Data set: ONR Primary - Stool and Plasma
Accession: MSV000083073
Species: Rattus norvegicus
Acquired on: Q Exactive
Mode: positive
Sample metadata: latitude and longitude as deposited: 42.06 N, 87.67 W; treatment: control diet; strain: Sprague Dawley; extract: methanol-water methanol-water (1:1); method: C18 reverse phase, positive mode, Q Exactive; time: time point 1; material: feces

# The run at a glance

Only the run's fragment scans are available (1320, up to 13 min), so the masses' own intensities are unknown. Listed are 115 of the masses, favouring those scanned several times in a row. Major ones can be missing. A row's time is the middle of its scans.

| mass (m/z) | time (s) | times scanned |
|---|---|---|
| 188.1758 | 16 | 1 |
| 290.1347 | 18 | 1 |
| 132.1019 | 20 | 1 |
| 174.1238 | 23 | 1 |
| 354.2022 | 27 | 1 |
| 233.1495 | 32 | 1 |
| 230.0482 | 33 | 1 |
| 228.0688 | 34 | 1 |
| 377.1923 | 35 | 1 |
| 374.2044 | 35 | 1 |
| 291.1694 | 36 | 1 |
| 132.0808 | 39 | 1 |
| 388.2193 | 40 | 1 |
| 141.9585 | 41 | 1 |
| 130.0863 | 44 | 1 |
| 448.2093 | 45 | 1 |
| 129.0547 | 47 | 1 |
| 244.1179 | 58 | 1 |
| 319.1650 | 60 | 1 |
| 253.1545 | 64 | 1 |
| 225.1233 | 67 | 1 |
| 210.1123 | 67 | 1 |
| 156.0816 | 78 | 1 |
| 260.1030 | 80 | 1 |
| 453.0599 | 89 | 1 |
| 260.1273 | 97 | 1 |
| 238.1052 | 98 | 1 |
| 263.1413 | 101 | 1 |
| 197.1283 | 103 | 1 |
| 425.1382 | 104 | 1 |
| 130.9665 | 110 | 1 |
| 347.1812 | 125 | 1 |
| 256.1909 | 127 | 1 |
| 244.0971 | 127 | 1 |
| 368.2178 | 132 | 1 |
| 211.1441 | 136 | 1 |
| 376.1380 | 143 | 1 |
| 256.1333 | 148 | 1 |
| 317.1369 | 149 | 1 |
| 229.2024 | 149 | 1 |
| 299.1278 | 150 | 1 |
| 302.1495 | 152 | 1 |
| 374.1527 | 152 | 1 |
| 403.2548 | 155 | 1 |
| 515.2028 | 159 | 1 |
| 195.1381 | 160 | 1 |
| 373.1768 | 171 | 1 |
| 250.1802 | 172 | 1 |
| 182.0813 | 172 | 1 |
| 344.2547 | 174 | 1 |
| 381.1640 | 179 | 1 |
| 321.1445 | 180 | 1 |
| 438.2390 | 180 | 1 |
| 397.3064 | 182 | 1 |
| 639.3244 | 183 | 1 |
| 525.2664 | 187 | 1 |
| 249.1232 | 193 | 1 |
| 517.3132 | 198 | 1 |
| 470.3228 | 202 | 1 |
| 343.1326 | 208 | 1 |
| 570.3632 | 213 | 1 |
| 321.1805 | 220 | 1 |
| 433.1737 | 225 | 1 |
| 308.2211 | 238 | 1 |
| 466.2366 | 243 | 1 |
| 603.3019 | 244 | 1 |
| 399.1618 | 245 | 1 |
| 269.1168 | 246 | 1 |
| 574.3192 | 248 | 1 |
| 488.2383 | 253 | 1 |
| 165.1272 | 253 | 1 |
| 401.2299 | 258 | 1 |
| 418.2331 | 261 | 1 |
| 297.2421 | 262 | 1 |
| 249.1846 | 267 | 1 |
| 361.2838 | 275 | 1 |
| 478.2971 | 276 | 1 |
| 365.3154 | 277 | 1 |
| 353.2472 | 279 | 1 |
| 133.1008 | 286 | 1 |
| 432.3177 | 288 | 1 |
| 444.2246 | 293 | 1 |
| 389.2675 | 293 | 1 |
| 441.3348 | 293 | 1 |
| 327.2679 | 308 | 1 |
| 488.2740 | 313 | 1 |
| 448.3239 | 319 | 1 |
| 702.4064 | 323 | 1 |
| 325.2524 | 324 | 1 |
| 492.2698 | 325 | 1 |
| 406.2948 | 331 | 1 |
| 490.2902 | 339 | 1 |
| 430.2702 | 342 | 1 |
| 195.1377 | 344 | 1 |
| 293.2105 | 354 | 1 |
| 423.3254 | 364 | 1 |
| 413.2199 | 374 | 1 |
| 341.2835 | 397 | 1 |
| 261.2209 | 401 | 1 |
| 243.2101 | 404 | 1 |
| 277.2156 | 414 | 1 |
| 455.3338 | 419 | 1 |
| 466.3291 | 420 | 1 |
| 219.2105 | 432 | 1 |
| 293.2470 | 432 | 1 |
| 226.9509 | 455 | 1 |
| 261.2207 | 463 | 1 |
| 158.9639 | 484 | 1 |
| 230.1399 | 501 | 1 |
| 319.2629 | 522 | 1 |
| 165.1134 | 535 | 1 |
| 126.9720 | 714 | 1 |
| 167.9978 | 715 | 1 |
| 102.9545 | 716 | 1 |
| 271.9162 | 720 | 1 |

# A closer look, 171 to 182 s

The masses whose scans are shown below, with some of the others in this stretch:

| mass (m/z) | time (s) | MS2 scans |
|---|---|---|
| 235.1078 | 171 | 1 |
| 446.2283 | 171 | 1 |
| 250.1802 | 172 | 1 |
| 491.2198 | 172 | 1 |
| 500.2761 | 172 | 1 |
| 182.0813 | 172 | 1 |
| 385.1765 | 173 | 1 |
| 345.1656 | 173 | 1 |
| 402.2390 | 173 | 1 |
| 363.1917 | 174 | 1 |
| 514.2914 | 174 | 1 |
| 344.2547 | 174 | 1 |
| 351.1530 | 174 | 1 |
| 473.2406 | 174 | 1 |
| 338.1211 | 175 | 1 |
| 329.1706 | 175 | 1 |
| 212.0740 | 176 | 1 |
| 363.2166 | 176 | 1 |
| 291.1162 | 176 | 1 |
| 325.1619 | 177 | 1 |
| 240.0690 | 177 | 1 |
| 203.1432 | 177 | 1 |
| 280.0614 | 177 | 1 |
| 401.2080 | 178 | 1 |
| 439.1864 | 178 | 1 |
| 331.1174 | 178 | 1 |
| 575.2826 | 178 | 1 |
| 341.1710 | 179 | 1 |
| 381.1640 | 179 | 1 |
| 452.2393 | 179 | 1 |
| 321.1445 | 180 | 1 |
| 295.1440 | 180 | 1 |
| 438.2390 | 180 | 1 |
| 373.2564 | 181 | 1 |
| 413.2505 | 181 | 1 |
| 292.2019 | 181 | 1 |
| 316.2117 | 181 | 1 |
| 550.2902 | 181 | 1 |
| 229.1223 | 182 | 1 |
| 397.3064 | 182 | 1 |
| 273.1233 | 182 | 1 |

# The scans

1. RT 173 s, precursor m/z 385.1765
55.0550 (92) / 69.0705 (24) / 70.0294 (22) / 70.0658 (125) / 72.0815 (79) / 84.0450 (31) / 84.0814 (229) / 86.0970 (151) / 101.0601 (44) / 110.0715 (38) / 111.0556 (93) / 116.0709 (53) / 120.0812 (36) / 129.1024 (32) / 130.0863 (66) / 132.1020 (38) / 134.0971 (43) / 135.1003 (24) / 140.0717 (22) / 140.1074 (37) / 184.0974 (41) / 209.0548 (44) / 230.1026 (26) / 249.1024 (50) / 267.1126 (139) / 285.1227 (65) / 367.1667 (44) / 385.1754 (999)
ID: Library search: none. Ranked ion formulas (unconfirmed): C21H25N2O5+ 0.38. Mass differences fit H2O to 367.1667. Low-mass fragments fit 140.1074 C8H14NO+, 134.0971 C9H12N+, 132.1020 C6H14NO2+, 130.0863 C6H12NO2+, 129.1024 C6H13N2O+, 120.0812 C8H10N+, 116.0709 C5H10NO2+, 111.0556 C5H7N2O+, 110.0715 C5H8N3+, 101.0601 C5H9O2+, 86.0970 C5H12N+, 84.0814 C5H10N+, 84.0450 C4H6NO+, 72.0815 C4H10N+, 70.0658 C4H8N+, 70.0294 C3H4NO+, 69.0705 C5H9+, 55.0550 C4H7+. Commonly read as 120.0812 (phenylalanine immonium), 110.0715 (histidine immonium), 86.0970 (leucine or isoleucine immonium), though other structures fit.

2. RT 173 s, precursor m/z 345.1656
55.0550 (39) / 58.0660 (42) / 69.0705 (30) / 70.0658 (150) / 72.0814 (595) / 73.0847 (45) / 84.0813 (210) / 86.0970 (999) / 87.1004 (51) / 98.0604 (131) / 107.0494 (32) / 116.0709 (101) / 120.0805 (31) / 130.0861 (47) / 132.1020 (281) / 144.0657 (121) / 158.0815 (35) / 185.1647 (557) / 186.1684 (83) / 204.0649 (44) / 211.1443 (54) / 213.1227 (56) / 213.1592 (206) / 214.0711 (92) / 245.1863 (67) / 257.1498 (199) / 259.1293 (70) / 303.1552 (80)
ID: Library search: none. Ranked ion formulas (unconfirmed): C15H25N2O7+ 0.55. The first would be C15H24N2O7 as [M+H]+. Assuming C15H25N2O7+: assigned product ions: 303.1552 C13H23N2O6+, 259.1293 C11H19N2O5+, 257.1498 C12H21N2O4+, 245.1863 C12H25N2O3+, 214.0711 C9H12NO5+, 213.1592 C11H21N2O2+, 211.1443 C11H19N2O2+, 185.1647 C10H21N2O+, 144.0657 C6H10NO3+, 132.1020 C6H14NO2+, 130.0861 C6H12NO2+, 116.0709 C5H10NO2+, 98.0604 C5H8NO+, 86.0970 C5H12N+, 84.0813 C5H10N+, 72.0814 C4H10N+, 70.0658 C4H8N+, 58.0660 C3H8N+.

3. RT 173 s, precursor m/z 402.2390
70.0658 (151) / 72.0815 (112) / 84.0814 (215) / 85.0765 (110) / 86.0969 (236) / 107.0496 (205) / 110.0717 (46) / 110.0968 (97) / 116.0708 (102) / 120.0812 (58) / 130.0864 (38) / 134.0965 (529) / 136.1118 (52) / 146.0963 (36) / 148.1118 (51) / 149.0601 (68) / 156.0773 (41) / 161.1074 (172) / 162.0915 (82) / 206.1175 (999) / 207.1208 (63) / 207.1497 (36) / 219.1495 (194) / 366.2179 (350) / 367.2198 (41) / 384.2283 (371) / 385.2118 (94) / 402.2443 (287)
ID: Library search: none. Ranked ion formulas (unconfirmed): C22H32N3O4+ 0.73. The first would be C22H31N3O4 as [M+H]+. Assuming C22H32N3O4+: fragment formulas: 385.2118 C22H29N2O4+, 384.2283 C22H30N3O3+, 366.2179 C22H28N3O2+, 219.1495 C13H19N2O+, 206.1175 C12H16NO2+, 162.0915 C10H12NO+, 161.1074 C10H13N2+, 156.0773 C6H10N3O2+, 149.0601 C9H9O2+, 148.1118 C10H14N+, 136.1118 C9H14N+, 134.0965 C9H12N+, 120.0812 C8H10N+, 116.0708 C5H10NO2+, 110.0968 C7H12N+, 110.0717 C5H8N3+, 107.0496 C7H7O+, 86.0969 C5H12N+, 85.0765 C4H9N2+, 84.0814 C5H10N+, 72.0815 C4H10N+, 70.0658 C4H8N+. Mass differences fit 2 H2O to 366.2179.

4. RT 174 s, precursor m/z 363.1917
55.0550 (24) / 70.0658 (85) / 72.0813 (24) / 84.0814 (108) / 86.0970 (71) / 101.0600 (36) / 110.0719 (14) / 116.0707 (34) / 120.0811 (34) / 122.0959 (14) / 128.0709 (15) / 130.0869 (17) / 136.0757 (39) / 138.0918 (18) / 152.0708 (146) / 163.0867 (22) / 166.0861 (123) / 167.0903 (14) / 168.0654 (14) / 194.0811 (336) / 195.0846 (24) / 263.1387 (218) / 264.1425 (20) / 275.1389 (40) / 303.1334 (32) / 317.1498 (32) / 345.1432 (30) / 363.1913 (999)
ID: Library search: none. Ranked ion formulas (unconfirmed): C19H27N2O5+ 0.26. Low-mass fragments fit 152.0708 C8H10NO2+, 138.0918 C8H12NO+, 136.0757 C8H10NO+, 130.0869 C6H12NO2+, 120.0811 C8H10N+, 116.0707 C5H10NO2+, 101.0600 C5H9O2+, 86.0970 C5H12N+, 84.0814 C5H10N+, 72.0813 C4H10N+, 70.0658 C4H8N+, 55.0550 C4H7+. Commonly read as 86.0970 (leucine or isoleucine immonium), 84.0814 (lysine or pipecolate immonium), 70.0658 (proline immonium), though other structures fit.

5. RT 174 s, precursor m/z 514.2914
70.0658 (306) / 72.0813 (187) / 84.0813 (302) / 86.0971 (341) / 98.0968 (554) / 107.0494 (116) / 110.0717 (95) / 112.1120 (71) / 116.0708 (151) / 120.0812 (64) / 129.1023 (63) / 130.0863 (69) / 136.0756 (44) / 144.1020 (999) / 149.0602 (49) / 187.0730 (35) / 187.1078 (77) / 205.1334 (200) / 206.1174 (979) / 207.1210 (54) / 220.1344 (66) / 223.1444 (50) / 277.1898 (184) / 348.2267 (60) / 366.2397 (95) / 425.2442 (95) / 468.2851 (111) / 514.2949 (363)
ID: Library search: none. Ranked ion formulas (unconfirmed): C28H40N3O6+ 0.29. Low-mass fragments fit 144.1020 C7H14NO2+, 130.0863 C6H12NO2+, 129.1023 C6H13N2O+, 120.0812 C8H10N+, 116.0708 C5H10NO2+, 112.1120 C7H14N+, 110.0717 C5H8N3+, 107.0494 C7H7O+, 98.0968 C6H12N+, 86.0971 C5H12N+, 84.0813 C5H10N+, 72.0813 C4H10N+, 70.0658 C4H8N+. Commonly read as 86.0971 (leucine or isoleucine immonium), 84.0813 (lysine or pipecolate immonium), 70.0658 (proline immonium), though other structures fit.

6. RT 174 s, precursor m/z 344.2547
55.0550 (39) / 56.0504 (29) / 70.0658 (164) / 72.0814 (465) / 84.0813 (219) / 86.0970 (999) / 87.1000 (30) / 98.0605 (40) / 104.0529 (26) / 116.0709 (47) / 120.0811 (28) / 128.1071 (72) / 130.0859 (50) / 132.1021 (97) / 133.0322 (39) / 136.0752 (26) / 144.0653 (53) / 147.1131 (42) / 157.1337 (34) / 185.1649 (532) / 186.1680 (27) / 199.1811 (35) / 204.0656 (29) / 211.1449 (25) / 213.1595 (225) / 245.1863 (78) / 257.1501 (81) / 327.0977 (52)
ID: C17H34N3O4+; most likely C17H33N3O4 as [M+H]+. No structure assigned. Likely class: Polypeptides.
Peak formulas, by exact mass:
- 70.0658 C4H8N+
- 72.0814 C4H10N+
- 84.0813 C5H10N+
- 86.0970 C5H12N+
- 116.0709 C5H10NO2+
- 128.1071 C7H14NO+
- 130.0859 C6H12NO2+
- 132.1021 C6H14NO2+
- 144.0653 C6H10NO3+
- 147.1131 C6H15N2O2+ loss of C11H19NO2
- 185.1649 C10H21N2O+ loss of C7H13NO3
- 213.1595 C11H21N2O2+ loss of C6H13NO2
- 245.1863 C12H25N2O3+ loss of C5H9NO
- 257.1501 C12H21N2O4+ loss of C5H13N
Ranked candidates for C17H33N3O4 [M+H]+:
- Val-Ile-Ile, CCC(C)C(NC(=O)C(NC(=O)C(N)C(C)C)C(C)CC)C(=O)O, p=6%
- Val-Ile-Leu, CCC(C)C(NC(=O)C(N)C(C)C)C(=O)NC(CC(C)C)C(=O)O, p=4%
- Val-Leu-Ile, CCC(C)C(NC(=O)C(CC(C)C)NC(=O)C(N)C(C)C)C(=O)O, p=3%
- not listed, p=87%

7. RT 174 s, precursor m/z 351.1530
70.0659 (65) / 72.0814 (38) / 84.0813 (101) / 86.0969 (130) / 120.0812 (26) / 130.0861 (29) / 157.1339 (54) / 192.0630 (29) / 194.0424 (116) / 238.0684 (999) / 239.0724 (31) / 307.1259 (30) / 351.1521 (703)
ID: C15H24N2NaO6+; most likely C15H24N2O6 as [M+Na]+. No structure assigned. This ion alone may not settle the call.
Peak formulas, by exact mass:
- 70.0659 C4H8N+
- 84.0813 C5H10N+
- 86.0969 C5H12N+
- 157.1339 C8H17N2O+ loss of C7H7NaO5
- 194.0424 C7H9NNaO4+ loss of C8H15NO2
- 238.0684 C9H13NNaO5+ loss of C6H11NO
- 351.1521 C15H24N2NaO6+ (precursor)

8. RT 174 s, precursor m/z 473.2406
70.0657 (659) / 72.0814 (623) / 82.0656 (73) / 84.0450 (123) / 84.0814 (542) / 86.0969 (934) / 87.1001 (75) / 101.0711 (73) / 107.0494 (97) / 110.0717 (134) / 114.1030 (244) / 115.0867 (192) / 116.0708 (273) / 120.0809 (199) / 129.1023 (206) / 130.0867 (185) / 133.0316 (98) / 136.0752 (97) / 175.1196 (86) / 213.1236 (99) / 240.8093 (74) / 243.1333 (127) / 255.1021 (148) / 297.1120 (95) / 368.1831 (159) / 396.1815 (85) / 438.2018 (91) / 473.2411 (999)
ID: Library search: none. No confident formula. Low-mass fragments fit 130.0867 C6H12NO2+, 129.1023 C6H13N2O+, 120.0809 C8H10N+, 116.0708 C5H10NO2+, 115.0867 C5H11N2O+, 114.1030 C5H12N3+, 110.0717 C5H8N3+, 107.0494 C7H7O+, 101.0711 C4H9N2O+, 86.0969 C5H12N+, 84.0814 C5H10N+, 84.0450 C4H6NO+, 82.0656 C5H8N+, 72.0814 C4H10N+, 70.0657 C4H8N+. Commonly read as 120.0809 (phenylalanine immonium), 86.0969 (leucine or isoleucine immonium), 84.0814 (lysine or pipecolate immonium), though other structures fit.

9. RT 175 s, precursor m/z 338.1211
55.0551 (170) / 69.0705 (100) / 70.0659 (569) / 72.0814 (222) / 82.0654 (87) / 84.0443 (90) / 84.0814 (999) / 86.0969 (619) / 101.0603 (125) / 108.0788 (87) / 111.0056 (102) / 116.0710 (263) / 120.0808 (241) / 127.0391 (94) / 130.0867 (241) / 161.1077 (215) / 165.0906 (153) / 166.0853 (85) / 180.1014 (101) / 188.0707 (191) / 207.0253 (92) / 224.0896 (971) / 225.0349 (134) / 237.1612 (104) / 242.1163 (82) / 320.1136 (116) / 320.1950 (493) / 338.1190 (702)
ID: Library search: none. Ranked ion formulas (unconfirmed): C14H21NNaO7+ 0.42. Low-mass fragments fit 161.1077 C10H13N2+, 130.0867 C6H12NO2+, 127.0391 C6H7O3+, 120.0808 C8H10N+, 116.0710 C5H10NO2+, 101.0603 C5H9O2+, 86.0969 C5H12N+, 84.0814 C5H10N+, 84.0443 C4H6NO+, 82.0654 C5H8N+, 72.0814 C4H10N+, 70.0659 C4H8N+, 69.0705 C5H9+. Commonly read as 120.0808 (phenylalanine immonium), 86.0969 (leucine or isoleucine immonium), 84.0814 (lysine or pipecolate immonium), though other structures fit.

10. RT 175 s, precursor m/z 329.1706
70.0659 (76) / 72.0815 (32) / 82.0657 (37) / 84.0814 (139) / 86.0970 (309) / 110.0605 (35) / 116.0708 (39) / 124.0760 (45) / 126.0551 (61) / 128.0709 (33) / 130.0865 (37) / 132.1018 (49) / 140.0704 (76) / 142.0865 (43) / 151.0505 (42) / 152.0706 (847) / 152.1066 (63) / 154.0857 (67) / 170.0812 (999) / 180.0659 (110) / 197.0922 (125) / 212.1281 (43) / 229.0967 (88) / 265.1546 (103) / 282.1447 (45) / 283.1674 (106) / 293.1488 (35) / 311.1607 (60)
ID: Elutes with scan 7, and the two masses fit one molecule, C15H24N2O6, as [M+Na]+ there and [M+H]+ here. That would make the ion C15H25N2O6+.
Peak formulas, by exact mass:
- 70.0659 C4H8N+
- 84.0814 C5H10N+
- 86.0970 C5H12N+
- 124.0760 C7H10NO+
- 126.0551 C6H8NO2+
- 132.1018 C6H14NO2+ loss of C9H11NO4
- 140.0704 C7H10NO2+ loss of C8H15NO4
- 142.0865 C7H12NO2+ loss of C8H13NO4
- 151.0505 C7H7N2O2+ loss of C8H18O4
- 152.0706 C8H10NO2+ loss of C7H15NO4
- 152.1066 C9H14NO+ loss of C6H11NO5
- 154.0857 C8H12NO2+ loss of C7H13NO4
- 170.0812 C8H12NO3+ loss of C7H13NO3
- 180.0659 C9H10NO3+ loss of C6H15NO3
- 197.0922 C9H13N2O3+ loss of C6H12O3
- 212.1281 C11H18NO3+ loss of C4H7NO3
- 229.0967 C13H13N2O2+
- 265.1546 C14H21N2O3+ loss of CH2O2 + H2O
- 311.1607 C15H23N2O5+ loss of H2O

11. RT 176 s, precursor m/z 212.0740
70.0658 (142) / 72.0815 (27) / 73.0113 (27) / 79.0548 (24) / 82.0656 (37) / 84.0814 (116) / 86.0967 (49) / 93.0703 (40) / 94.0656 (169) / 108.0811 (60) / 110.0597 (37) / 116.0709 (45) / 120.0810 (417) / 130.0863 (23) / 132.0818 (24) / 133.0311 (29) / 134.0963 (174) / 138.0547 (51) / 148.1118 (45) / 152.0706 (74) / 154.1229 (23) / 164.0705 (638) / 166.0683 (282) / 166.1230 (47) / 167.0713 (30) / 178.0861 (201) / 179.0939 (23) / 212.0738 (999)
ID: Ion formula probably C10H14NO2S+.
Peak formulas, by exact mass:
- 70.0658 C4H8N+ loss of C6H6O2S
- 72.0815 C4H10N+ loss of C6H4O2S
- 73.0113 C3H5S+ loss of C7H9NO2
- 82.0656 C5H8N+ loss of C5H6O2S
- 84.0814 C5H10N+ loss of C5H4O2S
- 93.0703 C7H9+ loss of C3H5NO2S
- 94.0656 C6H8N+ loss of C4H6O2S
- 108.0811 C7H10N+ loss of C3H4O2S
- 110.0597 C6H8NO+ loss of C4H6OS
- 116.0709 C5H10NO2+ loss of C5H4S
- 120.0810 C8H10N+ loss of C2H4O2S
- 133.0311 C5H9O2S+ loss of C5H5N
- 134.0963 C9H12N+ loss of CH2O2S
- 138.0547 C7H8NO2+ loss of C3H6S
- 148.1118 C10H14N+ loss of O2S
- 152.0706 C8H10NO2+ loss of C2H4S
- 164.0705 C9H10NO2+ loss of CH4S
- 166.0683 C9H12NS+ loss of CH2O2
- 178.0861 C10H12NO2+ loss of H2S
- 212.0738 C10H14NO2S+ (precursor)

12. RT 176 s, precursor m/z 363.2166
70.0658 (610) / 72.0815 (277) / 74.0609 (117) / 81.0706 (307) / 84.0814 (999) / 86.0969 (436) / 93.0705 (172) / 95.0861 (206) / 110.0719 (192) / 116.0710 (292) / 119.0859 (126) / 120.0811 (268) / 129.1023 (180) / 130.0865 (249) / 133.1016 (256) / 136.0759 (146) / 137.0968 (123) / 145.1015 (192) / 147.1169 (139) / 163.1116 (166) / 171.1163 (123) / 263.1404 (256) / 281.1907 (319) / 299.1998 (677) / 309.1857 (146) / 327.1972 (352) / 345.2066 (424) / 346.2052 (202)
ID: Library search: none. No confident formula. Mass differences fit H2O to 345.2066, 2 H2O to 327.1972, 3 H2O to 309.1857. Low-mass fragments fit 171.1163 C13H15+, 147.1169 C11H15+, 145.1015 C11H13+, 137.0968 C9H13O+, 136.0759 C8H10NO+, 133.1016 C10H13+, 130.0865 C6H12NO2+, 129.1023 C6H13N2O+, 120.0811 C8H10N+, 119.0859 C9H11+, 116.0710 C5H10NO2+, 95.0861 C7H11+, 93.0705 C7H9+, 86.0969 C5H12N+, 84.0814 C5H10N+, 81.0706 C6H9+, 72.0815 C4H10N+, 70.0658 C4H8N+. Commonly read as 120.0811 (phenylalanine immonium), 86.0969 (leucine or isoleucine immonium), 84.0814 (lysine or pipecolate immonium), though other structures fit.

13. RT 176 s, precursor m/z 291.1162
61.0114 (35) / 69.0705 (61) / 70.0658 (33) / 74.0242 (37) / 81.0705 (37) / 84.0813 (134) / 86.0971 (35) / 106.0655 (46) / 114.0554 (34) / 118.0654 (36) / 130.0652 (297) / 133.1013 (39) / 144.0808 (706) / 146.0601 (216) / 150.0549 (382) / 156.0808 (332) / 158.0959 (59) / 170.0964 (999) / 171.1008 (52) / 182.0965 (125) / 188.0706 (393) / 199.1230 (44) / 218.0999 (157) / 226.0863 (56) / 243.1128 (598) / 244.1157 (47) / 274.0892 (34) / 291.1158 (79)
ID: C15H19N2O2S+; most likely C15H18N2O2S as [M+H]+. No structure assigned.
Peak formulas, by exact mass:
- 69.0705 C5H9+
- 84.0813 C5H10N+
- 106.0655 C7H8N+ loss of C8H11NO2S
- 130.0652 C9H8N+ loss of C6H11NO2S
- 144.0808 C10H10N+ loss of C5H9NO2S
- 146.0601 C9H8NO+ loss of C6H11NOS
- 150.0549 C8H8NO2+ loss of C7H11NS
- 156.0808 C11H10N+ loss of C4H9NO2S
- 158.0959 C11H12N+ loss of C4H7NO2S
- 170.0964 C12H12N+ loss of C3H7NO2S
- 182.0965 C13H12N+ loss of C2H7NO2S
- 188.0706 C11H10NO2+ loss of C4H9NS
- 199.1230 C13H15N2+ loss of C2H4O2S
- 218.0999 C13H16NS+ loss of C2H3NO2
- 226.0863 C14H12NO2+
- 243.1128 C14H15N2O2+ loss of CH4S
- 291.1158 C15H19N2O2S+ (precursor)
Ranked candidates for C15H18N2O2S [M+H]+:
- CSCCC1NC(C(=O)O)Cc2c1[nH]c1ccccc21 (in silico), p=19%
- not listed, p=81%

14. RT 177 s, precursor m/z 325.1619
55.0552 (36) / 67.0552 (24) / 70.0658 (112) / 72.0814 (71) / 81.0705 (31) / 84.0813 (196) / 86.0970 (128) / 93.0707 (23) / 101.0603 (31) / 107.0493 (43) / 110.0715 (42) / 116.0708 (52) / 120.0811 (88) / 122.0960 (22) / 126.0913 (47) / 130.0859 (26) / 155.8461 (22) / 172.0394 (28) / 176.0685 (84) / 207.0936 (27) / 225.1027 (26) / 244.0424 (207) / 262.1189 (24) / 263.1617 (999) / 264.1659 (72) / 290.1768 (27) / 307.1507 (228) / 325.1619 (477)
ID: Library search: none. No confident formula. Low-mass fragments fit 120.0811 C8H10N+, 116.0708 C5H10NO2+, 86.0970 C5H12N+, 84.0813 C5H10N+, 72.0814 C4H10N+, 70.0658 C4H8N+. Commonly read as 84.0813 (lysine or pipecolate immonium), though other structures fit.

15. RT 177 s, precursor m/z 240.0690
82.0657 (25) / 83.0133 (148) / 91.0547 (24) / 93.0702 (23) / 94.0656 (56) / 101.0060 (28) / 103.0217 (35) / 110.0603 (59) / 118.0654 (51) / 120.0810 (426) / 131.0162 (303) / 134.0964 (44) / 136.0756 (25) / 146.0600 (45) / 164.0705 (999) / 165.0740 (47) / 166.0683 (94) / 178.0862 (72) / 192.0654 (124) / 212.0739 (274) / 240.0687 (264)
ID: Ion formula probably C11H14NO3S+.
Peak formulas, by exact mass:
- 83.0133 C4H3O2+ loss of C7H11NOS
- 94.0656 C6H8N+ loss of C5H6O3S
- 110.0603 C6H8NO+ loss of C5H6O2S
- 118.0654 C8H8N+ loss of C3H6O3S
- 120.0810 C8H10N+ loss of C3H4O3S
- 131.0162 C5H7O2S+ loss of C6H7NO
- 134.0964 C9H12N+ loss of C2H2O3S
- 146.0600 C9H8NO+ loss of C2H6O2S
- 164.0705 C9H10NO2+ loss of C2H4OS
- 166.0683 C9H12NS+ loss of C2H2O3
- 178.0862 C10H12NO2+ loss of CH2OS
- 192.0654 C10H10NO3+ loss of CH4S
- 212.0739 C10H14NO2S+ loss of CO
- 240.0687 C11H14NO3S+ (precursor)
Ranked candidates for C11H13NO3S [M+H]+:
- CSCCC1C(=O)OCc2ccc(C=O)n21, p=10%
- not listed, p=90%

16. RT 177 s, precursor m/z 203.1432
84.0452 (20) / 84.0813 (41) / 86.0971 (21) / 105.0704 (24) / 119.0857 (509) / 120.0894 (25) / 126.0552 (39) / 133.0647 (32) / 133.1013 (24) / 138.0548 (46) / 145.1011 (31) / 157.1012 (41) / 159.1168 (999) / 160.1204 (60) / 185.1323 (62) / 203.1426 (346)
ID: The ion is C14H19O+.
Peak formulas, by exact mass:
- 119.0857 C9H11+ loss of C5H8O
- 157.1012 C12H13+ loss of C2H6O
- 159.1168 C12H15+ loss of C2H4O
- 185.1323 C14H17+ loss of H2O
- 203.1426 C14H19O+ (precursor)

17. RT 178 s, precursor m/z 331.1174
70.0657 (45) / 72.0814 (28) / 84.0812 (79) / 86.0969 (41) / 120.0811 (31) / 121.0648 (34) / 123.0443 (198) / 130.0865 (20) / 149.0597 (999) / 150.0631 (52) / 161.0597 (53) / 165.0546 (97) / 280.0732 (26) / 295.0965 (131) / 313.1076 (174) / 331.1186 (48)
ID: C18H19O6+; most likely C18H18O6 as [M+H]+. No structure assigned. Likely class: Furanoid lignans.
Peak formulas, by exact mass:
- 123.0443 C7H7O2+
- 149.0597 C9H9O2+ loss of C9H10O4
- 161.0597 C10H9O2+ loss of C8H10O4
- 165.0546 C9H9O3+ loss of C9H10O3
- 295.0965 C18H15O4+ loss of 2 H2O
- 313.1076 C18H17O5+ loss of H2O
- 331.1186 C18H19O6+ (precursor)
Ranked candidates for C18H18O6 [M+H]+:
- 3,4-bis[(3,4-dihydroxyphenyl)methyl]oxolan-2-one, O=C1OCC(Cc2ccc(O)c(O)c2)C1Cc1ccc(O)c(O)c1, p=13%
- O=C1OCC(Cc2cc(O)cc(O)c2)C1Cc1cc(O)cc(O)c1 (in silico), p=6%
- not listed, p=81%

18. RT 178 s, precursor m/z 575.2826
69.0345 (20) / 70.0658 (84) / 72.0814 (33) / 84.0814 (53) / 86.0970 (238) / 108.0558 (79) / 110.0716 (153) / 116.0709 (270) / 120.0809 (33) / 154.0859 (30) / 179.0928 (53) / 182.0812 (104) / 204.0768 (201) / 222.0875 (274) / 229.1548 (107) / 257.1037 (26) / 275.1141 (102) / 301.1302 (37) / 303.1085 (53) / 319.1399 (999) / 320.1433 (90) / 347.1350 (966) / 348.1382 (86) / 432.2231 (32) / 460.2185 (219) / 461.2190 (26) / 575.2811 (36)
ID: Ion formula probably C27H39N6O8+. This spectrum alone may not be enough to confirm it.
Peak formulas, by exact mass:
- 70.0658 C4H8N+
- 84.0814 C5H10N+
- 86.0970 C5H12N+
- 108.0558 C5H6N3+
- 110.0716 C5H8N3+
- 116.0709 C5H10NO2+
- 179.0928 C8H11N4O+
- 182.0812 C9H12NO3+
- 204.0768 C10H10N3O2+
- 222.0875 C10H12N3O3+
- 229.1548 C11H21N2O3+
- 347.1350 C16H19N4O5+
- 460.2185 C22H30N5O6+ loss of C5H9NO2
- 575.2811 C27H39N6O8+ (precursor)
Ranked candidates for C27H38N6O8 [M+H]+:
- NC(=O)CCC(NC(=O)C1CCCN1C(=O)C1CCCN1C(=O)C(N)Cc1ccccc1)C(=O)NC(CO)C(=O)O, p=18%
- not listed, p=82%

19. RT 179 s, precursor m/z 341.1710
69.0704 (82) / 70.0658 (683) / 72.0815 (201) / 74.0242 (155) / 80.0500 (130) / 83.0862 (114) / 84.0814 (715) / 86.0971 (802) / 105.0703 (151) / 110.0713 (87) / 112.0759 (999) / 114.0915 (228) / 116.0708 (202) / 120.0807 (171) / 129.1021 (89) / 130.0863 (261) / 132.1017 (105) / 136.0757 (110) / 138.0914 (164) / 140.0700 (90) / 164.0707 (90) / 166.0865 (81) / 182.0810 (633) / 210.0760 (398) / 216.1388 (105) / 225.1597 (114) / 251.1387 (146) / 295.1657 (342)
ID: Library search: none. Ranked ion formulas (unconfirmed): C16H25N2O6+ 0.79. The first would be C16H24N2O6 as [M+H]+. Assuming C16H25N2O6+: fragment formulas: 295.1657 C15H23N2O4+, 251.1387 C13H19N2O3+, 225.1597 C12H21N2O2+, 216.1388 C14H18NO+, 210.0760 C10H12NO4+, 182.0810 C9H12NO3+, 166.0865 C9H12NO2+, 164.0707 C9H10NO2+, 140.0700 C7H10NO2+, 138.0914 C8H12NO+, 136.0757 C8H10NO+, 132.1017 C6H14NO2+, 130.0863 C6H12NO2+, 129.1021 C6H13N2O+, 120.0807 C8H10N+, 116.0708 C5H10NO2+, 114.0915 C6H12NO+, 112.0759 C6H10NO+, 105.0703 C8H9+, 86.0971 C5H12N+, 84.0814 C5H10N+, 83.0862 C6H11+, 80.0500 C5H6N+, 74.0242 C2H4NO2+, 72.0815 C4H10N+, 70.0658 C4H8N+, 69.0704 C5H9+. Mass differences fit CH2O2 to 295.1657, C8H13NO5 to 138.0914.

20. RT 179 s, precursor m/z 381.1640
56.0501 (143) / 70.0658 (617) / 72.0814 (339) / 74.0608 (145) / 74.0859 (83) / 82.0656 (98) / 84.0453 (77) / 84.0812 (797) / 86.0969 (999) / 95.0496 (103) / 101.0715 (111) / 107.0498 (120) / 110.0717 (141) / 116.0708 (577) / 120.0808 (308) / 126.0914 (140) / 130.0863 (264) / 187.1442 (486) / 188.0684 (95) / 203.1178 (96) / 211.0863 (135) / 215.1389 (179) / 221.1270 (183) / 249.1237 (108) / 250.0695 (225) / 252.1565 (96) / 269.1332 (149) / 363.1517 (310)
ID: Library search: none. No confident formula. Mass differences fit C5H8O4 to 249.1237. Low-mass fragments fit 130.0863 C6H12NO2+, 126.0914 C7H12NO+, 120.0808 C8H10N+, 116.0708 C5H10NO2+, 110.0717 C5H8N3+, 107.0498 C7H7O+, 101.0715 C4H9N2O+, 95.0496 C6H7O+, 86.0969 C5H12N+, 84.0812 C5H10N+, 82.0656 C5H8N+, 74.0608 C3H8NO+, 72.0814 C4H10N+, 70.0658 C4H8N+, 56.0501 C3H6N+. Commonly read as 120.0808 (phenylalanine immonium), 86.0969 (leucine or isoleucine immonium), 84.0812 (lysine or pipecolate immonium), though other structures fit.

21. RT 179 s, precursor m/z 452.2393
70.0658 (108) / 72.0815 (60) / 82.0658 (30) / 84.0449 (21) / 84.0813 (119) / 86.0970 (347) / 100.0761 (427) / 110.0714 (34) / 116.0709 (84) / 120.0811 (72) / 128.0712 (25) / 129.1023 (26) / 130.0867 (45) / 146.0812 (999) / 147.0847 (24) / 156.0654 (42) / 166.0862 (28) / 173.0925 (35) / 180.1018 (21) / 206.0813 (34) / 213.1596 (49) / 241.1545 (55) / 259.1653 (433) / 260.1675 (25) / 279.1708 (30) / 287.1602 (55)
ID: C22H34N3O7+; most likely C22H33N3O7 as [M+H]+. No structure assigned. Likely class: Carboxylic acids and derivatives.
Peak formulas, by exact mass:
- 70.0658 C4H8N+
- 72.0815 C4H10N+
- 84.0813 C5H10N+
- 86.0970 C5H12N+
- 100.0761 C5H10NO+
- 116.0709 C5H10NO2+
- 120.0811 C8H10N+
- 130.0867 C6H12NO2+
- 146.0812 C6H12NO3+
- 156.0654 C7H10NO3+
- 213.1596 C11H21N2O2+
- 241.1545 C12H21N2O3+
- 259.1653 C12H23N2O4+ loss of C10H11NO3
- 287.1602 C13H23N2O5+ loss of C9H11NO2

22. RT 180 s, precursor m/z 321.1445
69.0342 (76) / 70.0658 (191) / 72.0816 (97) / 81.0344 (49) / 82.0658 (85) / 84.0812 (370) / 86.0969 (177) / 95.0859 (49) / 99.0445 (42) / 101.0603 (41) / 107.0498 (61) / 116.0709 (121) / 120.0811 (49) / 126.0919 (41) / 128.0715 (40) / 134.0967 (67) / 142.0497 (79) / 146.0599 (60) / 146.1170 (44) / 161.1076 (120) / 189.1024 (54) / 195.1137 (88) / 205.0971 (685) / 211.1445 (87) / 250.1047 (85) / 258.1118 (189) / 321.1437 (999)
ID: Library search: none. Ranked ion formulas (unconfirmed): C16H21N2O5+ 0.67. The first would be C16H20N2O5 as [M+H]+. Assuming C16H21N2O5+: assigned product ions: 258.1118 C15H16NO3+, 205.0971 C11H13N2O2+, 195.1137 C10H15N2O2+, 189.1024 C11H13N2O+, 161.1076 C10H13N2+, 146.1170 C7H16NO2+, 146.0599 C9H8NO+, 142.0497 C6H8NO3+, 134.0967 C9H12N+, 128.0715 C6H10NO2+, 126.0919 C7H12NO+, 120.0811 C8H10N+, 116.0709 C5H10NO2+, 107.0498 C7H7O+, 101.0603 C5H9O2+, 99.0445 C5H7O2+, 95.0859 C7H11+, 86.0969 C5H12N+, 84.0812 C5H10N+, 82.0658 C5H8N+, 81.0344 C5H5O+, 72.0816 C4H10N+, 70.0658 C4H8N+, 69.0342 C4H5O+.

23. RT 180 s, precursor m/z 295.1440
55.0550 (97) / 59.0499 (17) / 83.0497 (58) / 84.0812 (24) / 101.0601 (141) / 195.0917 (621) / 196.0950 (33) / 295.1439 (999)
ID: Tentatively 5-(2-phenylbenzimidazol-1-yl)pentanoic acid, O=C(O)CCCCn1c(-c2ccccc2)nc2ccccc21 (C18H18N2O2, [M+H]+).
Peak formulas, by exact mass:
- 55.0550 C4H7+
- 83.0497 C5H7O+
- 101.0601 C5H9O2+ loss of C13H10N2
- 195.0917 C13H11N2+ loss of C5H8O2
- 295.1439 C18H19N2O2+ (precursor)
Ranked candidates for C18H18N2O2 [M+H]+:
- 5-(2-phenylbenzimidazol-1-yl)pentanoic acid, O=C(O)CCCCn1c(-c2ccccc2)nc2ccccc21, p=62%
- 5-(acridin-9-ylamino)pentanoic acid, O=C(O)CCCCNc1c2ccccc2nc2ccccc12, p=3%
- not listed, p=35%

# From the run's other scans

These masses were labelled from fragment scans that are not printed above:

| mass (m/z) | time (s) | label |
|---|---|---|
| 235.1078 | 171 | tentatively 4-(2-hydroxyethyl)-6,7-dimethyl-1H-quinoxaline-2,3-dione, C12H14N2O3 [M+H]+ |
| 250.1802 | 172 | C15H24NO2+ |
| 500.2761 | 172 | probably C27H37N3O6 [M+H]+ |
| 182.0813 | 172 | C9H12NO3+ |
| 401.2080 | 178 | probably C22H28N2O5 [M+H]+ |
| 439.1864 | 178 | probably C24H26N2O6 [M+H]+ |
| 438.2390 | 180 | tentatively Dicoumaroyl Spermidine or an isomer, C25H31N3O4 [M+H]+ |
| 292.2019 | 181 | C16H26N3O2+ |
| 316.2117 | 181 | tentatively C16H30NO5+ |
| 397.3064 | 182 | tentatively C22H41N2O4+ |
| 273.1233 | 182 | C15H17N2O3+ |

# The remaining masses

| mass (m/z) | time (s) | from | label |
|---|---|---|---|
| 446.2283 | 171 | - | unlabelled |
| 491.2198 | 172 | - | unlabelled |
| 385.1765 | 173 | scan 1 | unlabelled |
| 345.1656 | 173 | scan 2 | unlabelled |
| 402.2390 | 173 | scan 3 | unlabelled |
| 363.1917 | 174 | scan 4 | unlabelled |
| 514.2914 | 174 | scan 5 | unlabelled |
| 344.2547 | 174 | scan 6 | probably C17H33N3O4 [M+H]+ |
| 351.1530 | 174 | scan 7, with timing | probably [M+Na]+ of the molecule that gives 329.1706 (C15H24N2O6) |
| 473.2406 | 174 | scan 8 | unlabelled |
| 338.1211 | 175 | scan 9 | unlabelled |
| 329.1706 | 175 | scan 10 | probably C15H24N2O6 [M+H]+ |
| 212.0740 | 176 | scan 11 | tentatively C10H14NO2S+ |
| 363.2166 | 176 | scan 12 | unlabelled |
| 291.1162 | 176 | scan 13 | probably C15H18N2O2S [M+H]+ |
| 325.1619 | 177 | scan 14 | unlabelled |
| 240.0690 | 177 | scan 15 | tentatively C11H14NO3S+ |
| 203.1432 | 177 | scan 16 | C14H19O+ |
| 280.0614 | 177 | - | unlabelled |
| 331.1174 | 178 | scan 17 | probably C18H18O6 [M+H]+ |
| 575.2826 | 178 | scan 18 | tentatively C27H39N6O8+ |
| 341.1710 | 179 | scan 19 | unlabelled |
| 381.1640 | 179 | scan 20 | unlabelled |
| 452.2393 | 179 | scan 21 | probably C22H33N3O7 [M+H]+ |
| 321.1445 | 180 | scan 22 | unlabelled |
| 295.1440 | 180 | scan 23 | tentatively 5-(2-phenylbenzimidazol-1-yl)pentanoic acid, C18H18N2O2 [M+H]+ |
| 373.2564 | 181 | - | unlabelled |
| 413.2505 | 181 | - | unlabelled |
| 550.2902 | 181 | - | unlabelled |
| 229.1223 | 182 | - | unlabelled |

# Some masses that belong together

- At 175 s, 2 masses probably come from one molecule, C15H24N2O6: 329.1706 [M+H]+ and 351.1530 [M+Na]+.